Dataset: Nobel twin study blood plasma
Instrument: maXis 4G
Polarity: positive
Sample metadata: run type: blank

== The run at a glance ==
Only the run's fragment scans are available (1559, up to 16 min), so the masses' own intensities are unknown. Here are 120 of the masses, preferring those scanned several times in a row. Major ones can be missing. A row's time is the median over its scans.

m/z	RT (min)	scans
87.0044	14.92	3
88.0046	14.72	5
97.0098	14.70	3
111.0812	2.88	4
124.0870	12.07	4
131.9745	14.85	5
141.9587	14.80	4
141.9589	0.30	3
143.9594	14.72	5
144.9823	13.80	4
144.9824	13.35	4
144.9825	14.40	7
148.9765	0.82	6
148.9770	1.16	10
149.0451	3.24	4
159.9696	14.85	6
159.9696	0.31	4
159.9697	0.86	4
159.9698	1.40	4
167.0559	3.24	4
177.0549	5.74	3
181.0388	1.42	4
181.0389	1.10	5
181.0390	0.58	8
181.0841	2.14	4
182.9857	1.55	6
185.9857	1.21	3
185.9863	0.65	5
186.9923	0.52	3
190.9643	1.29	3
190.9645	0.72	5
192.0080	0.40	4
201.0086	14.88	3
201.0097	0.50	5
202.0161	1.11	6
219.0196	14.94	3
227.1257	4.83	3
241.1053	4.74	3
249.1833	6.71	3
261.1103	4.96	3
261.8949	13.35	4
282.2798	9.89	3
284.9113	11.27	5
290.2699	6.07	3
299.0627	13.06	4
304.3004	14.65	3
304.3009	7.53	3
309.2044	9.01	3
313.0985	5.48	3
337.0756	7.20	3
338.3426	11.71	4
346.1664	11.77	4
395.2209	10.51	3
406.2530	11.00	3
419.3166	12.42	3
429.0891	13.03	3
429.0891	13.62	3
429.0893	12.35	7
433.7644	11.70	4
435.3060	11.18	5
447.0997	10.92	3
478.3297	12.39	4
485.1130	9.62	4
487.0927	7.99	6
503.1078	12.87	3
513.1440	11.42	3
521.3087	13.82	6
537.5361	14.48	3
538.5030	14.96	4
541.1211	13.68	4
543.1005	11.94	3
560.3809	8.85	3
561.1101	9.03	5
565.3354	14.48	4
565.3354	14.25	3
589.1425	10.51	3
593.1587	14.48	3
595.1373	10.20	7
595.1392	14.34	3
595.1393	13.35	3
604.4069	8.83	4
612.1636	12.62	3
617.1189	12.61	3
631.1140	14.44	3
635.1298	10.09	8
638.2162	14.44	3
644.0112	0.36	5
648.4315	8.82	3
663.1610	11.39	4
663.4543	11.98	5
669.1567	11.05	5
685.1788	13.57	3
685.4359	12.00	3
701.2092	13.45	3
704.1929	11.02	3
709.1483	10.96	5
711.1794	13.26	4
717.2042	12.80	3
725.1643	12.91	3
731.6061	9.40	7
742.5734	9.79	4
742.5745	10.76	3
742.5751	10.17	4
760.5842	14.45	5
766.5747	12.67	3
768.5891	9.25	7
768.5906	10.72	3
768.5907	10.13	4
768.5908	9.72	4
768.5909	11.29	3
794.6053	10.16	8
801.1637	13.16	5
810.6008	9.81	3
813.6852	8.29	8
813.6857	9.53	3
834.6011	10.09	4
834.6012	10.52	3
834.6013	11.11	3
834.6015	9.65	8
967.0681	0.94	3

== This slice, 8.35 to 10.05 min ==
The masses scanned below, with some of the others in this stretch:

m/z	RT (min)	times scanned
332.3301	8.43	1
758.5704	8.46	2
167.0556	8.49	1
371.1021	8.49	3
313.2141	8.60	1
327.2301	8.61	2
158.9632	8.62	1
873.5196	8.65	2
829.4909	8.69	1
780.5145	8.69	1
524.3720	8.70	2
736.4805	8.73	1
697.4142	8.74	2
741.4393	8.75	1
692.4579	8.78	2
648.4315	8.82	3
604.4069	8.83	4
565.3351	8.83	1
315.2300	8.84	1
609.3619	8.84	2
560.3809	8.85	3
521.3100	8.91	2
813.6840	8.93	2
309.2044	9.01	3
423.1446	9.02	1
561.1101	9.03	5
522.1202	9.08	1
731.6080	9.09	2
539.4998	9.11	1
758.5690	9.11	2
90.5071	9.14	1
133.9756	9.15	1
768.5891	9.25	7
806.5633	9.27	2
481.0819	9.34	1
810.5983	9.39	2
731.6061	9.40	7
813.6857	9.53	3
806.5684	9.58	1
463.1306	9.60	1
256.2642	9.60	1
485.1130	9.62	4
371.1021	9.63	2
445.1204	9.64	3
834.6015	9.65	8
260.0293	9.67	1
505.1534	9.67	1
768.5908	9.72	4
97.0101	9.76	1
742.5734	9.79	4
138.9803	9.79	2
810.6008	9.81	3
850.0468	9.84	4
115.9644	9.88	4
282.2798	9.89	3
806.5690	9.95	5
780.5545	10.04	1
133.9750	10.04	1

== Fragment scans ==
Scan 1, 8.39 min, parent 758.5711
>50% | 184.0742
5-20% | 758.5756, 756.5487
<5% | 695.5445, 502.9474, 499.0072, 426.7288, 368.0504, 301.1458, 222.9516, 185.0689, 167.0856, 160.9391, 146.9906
[M+H]+ of PC 34:2, C42H80NO8P (rule-based lipid annotation).
Peaks: m/z 167.0856 C13H11+; m/z 184.0742 C5H15NO4P+; m/z 758.5756 C42H81NO8P+ (precursor)

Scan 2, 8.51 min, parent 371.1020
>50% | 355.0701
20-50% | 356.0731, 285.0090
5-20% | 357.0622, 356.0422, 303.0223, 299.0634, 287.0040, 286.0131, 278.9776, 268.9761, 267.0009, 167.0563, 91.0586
Reads as siloxane background ion. (p = 0.95)

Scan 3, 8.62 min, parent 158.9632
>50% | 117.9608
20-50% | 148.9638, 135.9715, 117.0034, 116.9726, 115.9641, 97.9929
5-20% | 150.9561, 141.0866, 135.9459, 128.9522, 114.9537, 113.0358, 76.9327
Reads as salt cluster ion. (p = 0.65)

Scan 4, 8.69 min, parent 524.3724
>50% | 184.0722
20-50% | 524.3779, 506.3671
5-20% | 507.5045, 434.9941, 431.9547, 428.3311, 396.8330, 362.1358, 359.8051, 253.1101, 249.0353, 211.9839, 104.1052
The ion is C26H55NO7P+. (p = 0.98) Class: Glycerophospholipids.

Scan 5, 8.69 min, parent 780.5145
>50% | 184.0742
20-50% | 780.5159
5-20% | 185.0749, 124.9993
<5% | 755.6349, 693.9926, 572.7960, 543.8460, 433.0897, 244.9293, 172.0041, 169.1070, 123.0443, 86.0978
Best ion formula, uncertain: C43H75NO9P+. A better scan would help confirm this. (p = 0.81).
Peaks: m/z 124.9993 C2H6O4P+; m/z 184.0742 C5H15NO4P+; m/z 780.5159 C43H75NO9P+ (precursor)

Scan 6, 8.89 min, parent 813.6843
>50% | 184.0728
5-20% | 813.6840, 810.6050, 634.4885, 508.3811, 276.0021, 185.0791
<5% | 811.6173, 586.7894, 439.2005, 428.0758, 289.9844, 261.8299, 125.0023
[M+H]+ of SM 42:2;O2, C47H93N2O6P (rule-based lipid annotation).
Peaks: m/z 184.0728 C5H15NO4P+; m/z 813.6840 C47H94N2O6P+ (precursor)

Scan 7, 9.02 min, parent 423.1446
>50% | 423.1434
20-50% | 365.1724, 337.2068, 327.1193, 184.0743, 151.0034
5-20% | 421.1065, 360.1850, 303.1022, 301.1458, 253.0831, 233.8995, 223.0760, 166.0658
Formula: undetermined. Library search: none.

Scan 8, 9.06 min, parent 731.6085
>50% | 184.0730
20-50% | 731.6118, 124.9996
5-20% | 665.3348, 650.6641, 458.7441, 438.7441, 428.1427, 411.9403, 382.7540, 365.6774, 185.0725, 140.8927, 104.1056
SM 36:1;O2, C41H83N2O6P, [M+H]+; sphingomyelin by its class-specific fragments. Only the total of carbons and double bonds is known.
Peaks: m/z 124.9996 C2H6O4P+; m/z 184.0730 C5H15NO4P+; m/z 731.6118 C41H84N2O6P+ (precursor)

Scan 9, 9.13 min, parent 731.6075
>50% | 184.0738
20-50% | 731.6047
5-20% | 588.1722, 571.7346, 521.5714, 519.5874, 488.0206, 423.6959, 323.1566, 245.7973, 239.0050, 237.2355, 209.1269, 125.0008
[M+H]+ of SM 36:1;O2, C41H83N2O6P (rule-based lipid annotation).
Peaks: m/z 184.0738 C5H15NO4P+; m/z 519.5874 C37H75+; m/z 731.6047 C41H84N2O6P+ (precursor)

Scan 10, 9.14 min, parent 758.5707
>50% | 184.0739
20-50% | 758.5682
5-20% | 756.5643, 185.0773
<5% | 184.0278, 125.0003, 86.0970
Lipid: PC 34:2 (C42H80NO8P, [M+H]+).
Peaks: m/z 184.0739 C5H15NO4P+; m/z 758.5682 C42H81NO8P+ (precursor)

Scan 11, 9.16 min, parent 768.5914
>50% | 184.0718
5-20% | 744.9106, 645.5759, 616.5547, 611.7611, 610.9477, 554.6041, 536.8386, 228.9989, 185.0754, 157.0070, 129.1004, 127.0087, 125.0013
ether phosphatidylcholine; PC O-36:4; C44H82NO7P; [M+H]+.

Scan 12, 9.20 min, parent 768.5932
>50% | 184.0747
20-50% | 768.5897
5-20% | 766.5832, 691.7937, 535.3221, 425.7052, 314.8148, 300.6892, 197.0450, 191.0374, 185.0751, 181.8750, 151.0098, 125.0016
ether phosphatidylcholine; PC O-36:4; C44H82NO7P; [M+H]+. Only the total of carbons and double bonds is known.
Peaks: m/z 184.0747 C12H10NO+

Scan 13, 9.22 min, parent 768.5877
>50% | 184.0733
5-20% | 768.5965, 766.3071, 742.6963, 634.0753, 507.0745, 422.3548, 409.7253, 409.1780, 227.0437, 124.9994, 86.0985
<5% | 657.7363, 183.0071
ether phosphatidylcholine; PC O-36:4; C44H82NO7P; [M+H]+.
Peaks: m/z 124.9994 C2H6O4P+; m/z 184.0733 C5H15NO4P+; m/z 768.5965 C44H83NO7P+ (precursor)

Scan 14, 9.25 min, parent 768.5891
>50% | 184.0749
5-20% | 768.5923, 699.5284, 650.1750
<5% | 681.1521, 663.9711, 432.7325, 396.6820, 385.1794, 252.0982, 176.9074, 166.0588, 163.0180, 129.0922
[M+H]+ of PC O-36:4, C44H82NO7P (rule-based lipid annotation).
Peaks: m/z 184.0749 C12H10NO+; m/z 252.0982 C9H19NO5P+; m/z 699.5284 C40H76O7P+ (loss of C4H7N)

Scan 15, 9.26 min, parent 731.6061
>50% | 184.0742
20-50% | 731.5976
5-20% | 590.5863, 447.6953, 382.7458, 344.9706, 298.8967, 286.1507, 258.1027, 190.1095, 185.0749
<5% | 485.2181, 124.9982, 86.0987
The ion is C41H84N2O6P+. (p = 1.00). Class: Sphingolipids.
Peaks: m/z 124.9982 C4HN2O3+; m/z 184.0742 C5H15NO4P+; m/z 590.5863 C39H76NO2+ (loss of C2H8NO4P); m/z 731.5976 C41H84N2O6P+ (precursor)

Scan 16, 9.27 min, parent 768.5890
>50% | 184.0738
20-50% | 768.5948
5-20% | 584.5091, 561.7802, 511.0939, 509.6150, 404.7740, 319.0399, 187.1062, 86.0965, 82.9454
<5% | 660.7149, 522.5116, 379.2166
[M+H]+ of PC O-36:4, C44H82NO7P (rule-based lipid annotation).
Peaks: m/z 86.0965 C5H12N+; m/z 184.0738 C5H15NO4P+

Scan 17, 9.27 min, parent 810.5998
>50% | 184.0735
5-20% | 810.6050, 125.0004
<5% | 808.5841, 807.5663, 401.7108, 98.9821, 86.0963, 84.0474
phosphatidylcholine; PC 38:4; C46H84NO8P; [M+H]+.
Peaks: m/z 125.0004 C2H6O4P+; m/z 184.0735 C5H15NO4P+; m/z 810.6050 C46H85NO8P+ (precursor)

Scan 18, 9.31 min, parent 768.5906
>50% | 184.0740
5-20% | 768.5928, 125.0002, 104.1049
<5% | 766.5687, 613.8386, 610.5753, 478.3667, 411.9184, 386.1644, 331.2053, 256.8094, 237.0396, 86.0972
Lipid: PC O-36:4 (C44H82NO7P, [M+H]+). Only the total of carbons and double bonds is known.
Peaks: m/z 86.0972 C5H12N+; m/z 125.0002 C2H6O4P+; m/z 184.0740 C5H15NO4P+; m/z 610.5753 C38H76NO4+ (loss of C6H7O3P); m/z 768.5928 C44H83NO7P+ (precursor)

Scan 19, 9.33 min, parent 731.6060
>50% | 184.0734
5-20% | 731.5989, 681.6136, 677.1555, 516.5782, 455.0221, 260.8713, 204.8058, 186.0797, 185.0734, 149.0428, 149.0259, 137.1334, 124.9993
Lipid: SM 36:1;O2 (C41H83N2O6P, [M+H]+).
Peaks: m/z 124.9993 C2H6O4P+; m/z 137.1334 C10H17+; m/z 184.0734 C5H15NO4P+; m/z 731.5989 C41H84N2O6P+ (precursor)

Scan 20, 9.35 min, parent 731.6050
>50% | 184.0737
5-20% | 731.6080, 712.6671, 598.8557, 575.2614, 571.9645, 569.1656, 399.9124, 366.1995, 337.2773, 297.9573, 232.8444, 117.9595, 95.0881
sphingomyelin; SM 36:1;O2; C41H83N2O6P; [M+H]+.
Peaks: m/z 184.0737 C5H15NO4P+; m/z 731.6080 C41H84N2O6P+ (precursor)

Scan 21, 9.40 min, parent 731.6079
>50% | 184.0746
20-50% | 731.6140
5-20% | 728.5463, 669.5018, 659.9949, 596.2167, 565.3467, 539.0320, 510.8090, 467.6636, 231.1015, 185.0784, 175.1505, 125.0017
Level 3: SM 36:1;O2 | C41H83N2O6P | [M+H]+. Only the total of carbons and double bonds is known.
Peaks: m/z 184.0746 C12H10NO+; m/z 231.1015 C14H15O3+; m/z 731.6140 C41H84N2O6P+ (precursor)

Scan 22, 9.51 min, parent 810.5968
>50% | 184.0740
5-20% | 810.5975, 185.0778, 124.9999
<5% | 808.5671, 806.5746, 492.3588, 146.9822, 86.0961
Likely formula C46H84NO8P ([M+H]+, ion C46H85NO8P+). (p = 0.93). Class: Glycerophospholipids.
Peaks: m/z 86.0961 C5H12N+; m/z 124.9999 C2H6O4P+; m/z 184.0740 C5H15NO4P+; m/z 810.5975 C46H85NO8P+ (precursor)

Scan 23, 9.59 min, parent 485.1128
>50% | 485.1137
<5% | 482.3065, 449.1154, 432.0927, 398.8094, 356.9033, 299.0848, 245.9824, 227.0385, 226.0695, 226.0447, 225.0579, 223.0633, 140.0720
The ion is C23H21F3N2NaO3S+. This ion alone may not settle the call. (p = 0.90).
Peaks: m/z 140.0720 C4H11FNO3+; m/z 223.0633 C12H9FN2Na+; m/z 225.0579 C11H13O3S+; m/z 227.0385 C11H6F2N2Na+; m/z 449.1154 C22H20F3N2O3S+ (loss of CHNa); m/z 485.1137 C23H21F3N2NaO3S+ (precursor)

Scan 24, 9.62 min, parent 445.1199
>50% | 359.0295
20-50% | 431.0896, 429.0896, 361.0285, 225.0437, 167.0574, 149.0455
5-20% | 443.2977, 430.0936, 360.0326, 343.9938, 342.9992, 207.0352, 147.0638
Reads as siloxane background ion. (p = 0.76)

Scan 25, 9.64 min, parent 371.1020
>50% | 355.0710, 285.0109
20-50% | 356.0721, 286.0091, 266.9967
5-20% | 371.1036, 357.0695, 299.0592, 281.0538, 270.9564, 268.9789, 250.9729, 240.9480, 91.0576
Reads as siloxane background ion. A better scan would help confirm this. (p = 0.93)

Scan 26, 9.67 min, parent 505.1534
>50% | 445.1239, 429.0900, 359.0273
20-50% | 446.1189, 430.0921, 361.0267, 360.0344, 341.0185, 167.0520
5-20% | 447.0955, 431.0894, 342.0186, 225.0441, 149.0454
Reads as siloxane background ion. (p = 0.95)

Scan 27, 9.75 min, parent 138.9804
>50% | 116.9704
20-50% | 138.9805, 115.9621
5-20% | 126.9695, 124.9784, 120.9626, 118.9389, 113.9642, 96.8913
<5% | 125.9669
Reads as inorganic or metal-containing ion. (p = 0.80)

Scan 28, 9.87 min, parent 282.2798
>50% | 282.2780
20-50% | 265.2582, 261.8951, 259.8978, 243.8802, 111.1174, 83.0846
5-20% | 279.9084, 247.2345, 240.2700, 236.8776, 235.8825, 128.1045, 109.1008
Best ion formula, uncertain: C18H36NO+. Some main peaks are unassigned, so the spectrum may be mixed.

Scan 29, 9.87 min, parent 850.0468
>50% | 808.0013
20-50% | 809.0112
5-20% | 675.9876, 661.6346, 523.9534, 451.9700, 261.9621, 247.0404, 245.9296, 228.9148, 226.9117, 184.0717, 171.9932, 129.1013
Neutral losses: C3H6 to 808.0013. Formula: undetermined. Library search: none.

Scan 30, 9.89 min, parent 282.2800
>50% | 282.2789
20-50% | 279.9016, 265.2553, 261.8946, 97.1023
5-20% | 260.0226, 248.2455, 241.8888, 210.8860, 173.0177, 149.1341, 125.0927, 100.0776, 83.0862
Best ion formula, uncertain: C18H36NO+.

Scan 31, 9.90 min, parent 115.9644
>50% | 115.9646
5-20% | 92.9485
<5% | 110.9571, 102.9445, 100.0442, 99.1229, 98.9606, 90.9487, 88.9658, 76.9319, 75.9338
Reads as inorganic or metal-containing ion. (p = 0.80)

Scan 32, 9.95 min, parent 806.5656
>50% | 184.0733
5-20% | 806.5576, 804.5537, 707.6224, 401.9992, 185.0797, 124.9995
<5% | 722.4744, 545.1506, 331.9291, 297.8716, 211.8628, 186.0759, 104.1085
Likely the lipid PC 38:6 (C46H80NO8P, [M+H]+). (p = 0.74).
Peaks: m/z 124.9995 C2H6O4P+; m/z 184.0733 C5H15NO4P+; m/z 722.4744 C40H69NO8P+ (loss of C6H12)

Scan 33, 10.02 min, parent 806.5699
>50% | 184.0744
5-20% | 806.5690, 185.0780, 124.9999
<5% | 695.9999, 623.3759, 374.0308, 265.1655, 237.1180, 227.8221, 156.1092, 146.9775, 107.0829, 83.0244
The ion is C46H81NO8P+. A better scan would help confirm this.

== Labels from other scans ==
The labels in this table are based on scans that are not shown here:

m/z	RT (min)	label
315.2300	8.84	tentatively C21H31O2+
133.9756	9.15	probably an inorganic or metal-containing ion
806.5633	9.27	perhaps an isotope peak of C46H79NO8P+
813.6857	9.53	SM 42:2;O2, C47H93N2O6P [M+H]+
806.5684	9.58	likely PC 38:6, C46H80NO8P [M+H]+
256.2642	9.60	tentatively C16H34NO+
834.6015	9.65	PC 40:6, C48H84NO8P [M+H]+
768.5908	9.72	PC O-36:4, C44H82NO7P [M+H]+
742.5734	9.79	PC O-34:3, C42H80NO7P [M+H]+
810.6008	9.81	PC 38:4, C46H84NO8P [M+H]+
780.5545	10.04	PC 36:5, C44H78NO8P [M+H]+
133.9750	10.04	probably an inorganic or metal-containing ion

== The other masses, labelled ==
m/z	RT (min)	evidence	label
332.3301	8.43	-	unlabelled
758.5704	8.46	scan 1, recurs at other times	PC 34:2, C42H80NO8P [M+H]+ (perhaps background, or a peak's tail)
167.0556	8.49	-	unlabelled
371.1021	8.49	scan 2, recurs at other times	probably a siloxane background ion (perhaps background, or a peak's tail)
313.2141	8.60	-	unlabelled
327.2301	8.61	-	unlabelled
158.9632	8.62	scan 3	probably a salt cluster ion
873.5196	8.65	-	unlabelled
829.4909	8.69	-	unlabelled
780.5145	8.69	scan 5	tentatively C43H75NO9P+
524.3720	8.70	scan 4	C26H55NO7P+
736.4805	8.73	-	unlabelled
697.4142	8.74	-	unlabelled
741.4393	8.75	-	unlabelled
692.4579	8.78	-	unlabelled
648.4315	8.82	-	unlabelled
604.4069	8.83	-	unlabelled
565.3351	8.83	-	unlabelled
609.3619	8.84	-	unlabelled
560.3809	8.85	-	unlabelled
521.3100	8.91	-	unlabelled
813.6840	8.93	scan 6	SM 42:2;O2, C47H93N2O6P [M+H]+
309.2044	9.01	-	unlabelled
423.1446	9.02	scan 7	unlabelled
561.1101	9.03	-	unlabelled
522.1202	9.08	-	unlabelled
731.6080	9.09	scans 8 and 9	SM 36:1;O2, C41H83N2O6P [M+H]+
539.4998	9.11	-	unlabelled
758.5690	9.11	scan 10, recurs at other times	PC 34:2, C42H80NO8P [M+H]+ (perhaps background, or a peak's tail)
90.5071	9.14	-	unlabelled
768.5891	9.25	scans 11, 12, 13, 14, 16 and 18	PC O-36:4, C44H82NO7P [M+H]+
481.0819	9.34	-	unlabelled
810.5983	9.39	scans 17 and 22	PC 38:4, C46H84NO8P [M+H]+
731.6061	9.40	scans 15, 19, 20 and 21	SM 36:1;O2, C41H83N2O6P [M+H]+
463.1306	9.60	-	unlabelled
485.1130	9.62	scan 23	probably C23H21F3N2NaO3S+
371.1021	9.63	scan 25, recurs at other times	probably a siloxane background ion (perhaps background, or a peak's tail)
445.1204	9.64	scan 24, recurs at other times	probably a siloxane background ion (perhaps background, or a peak's tail)
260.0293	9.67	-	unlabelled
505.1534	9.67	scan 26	probably a siloxane background ion
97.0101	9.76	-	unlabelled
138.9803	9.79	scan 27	probably an inorganic or metal-containing ion
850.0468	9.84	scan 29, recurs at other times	unlabelled (perhaps background, or a peak's tail)
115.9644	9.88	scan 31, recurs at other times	probably an inorganic or metal-containing ion (perhaps background, or a peak's tail)
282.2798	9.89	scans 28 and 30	tentatively C18H36NO+ (the spectrum may be mixed)
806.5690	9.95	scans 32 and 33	likely PC 38:6, C46H80NO8P [M+H]+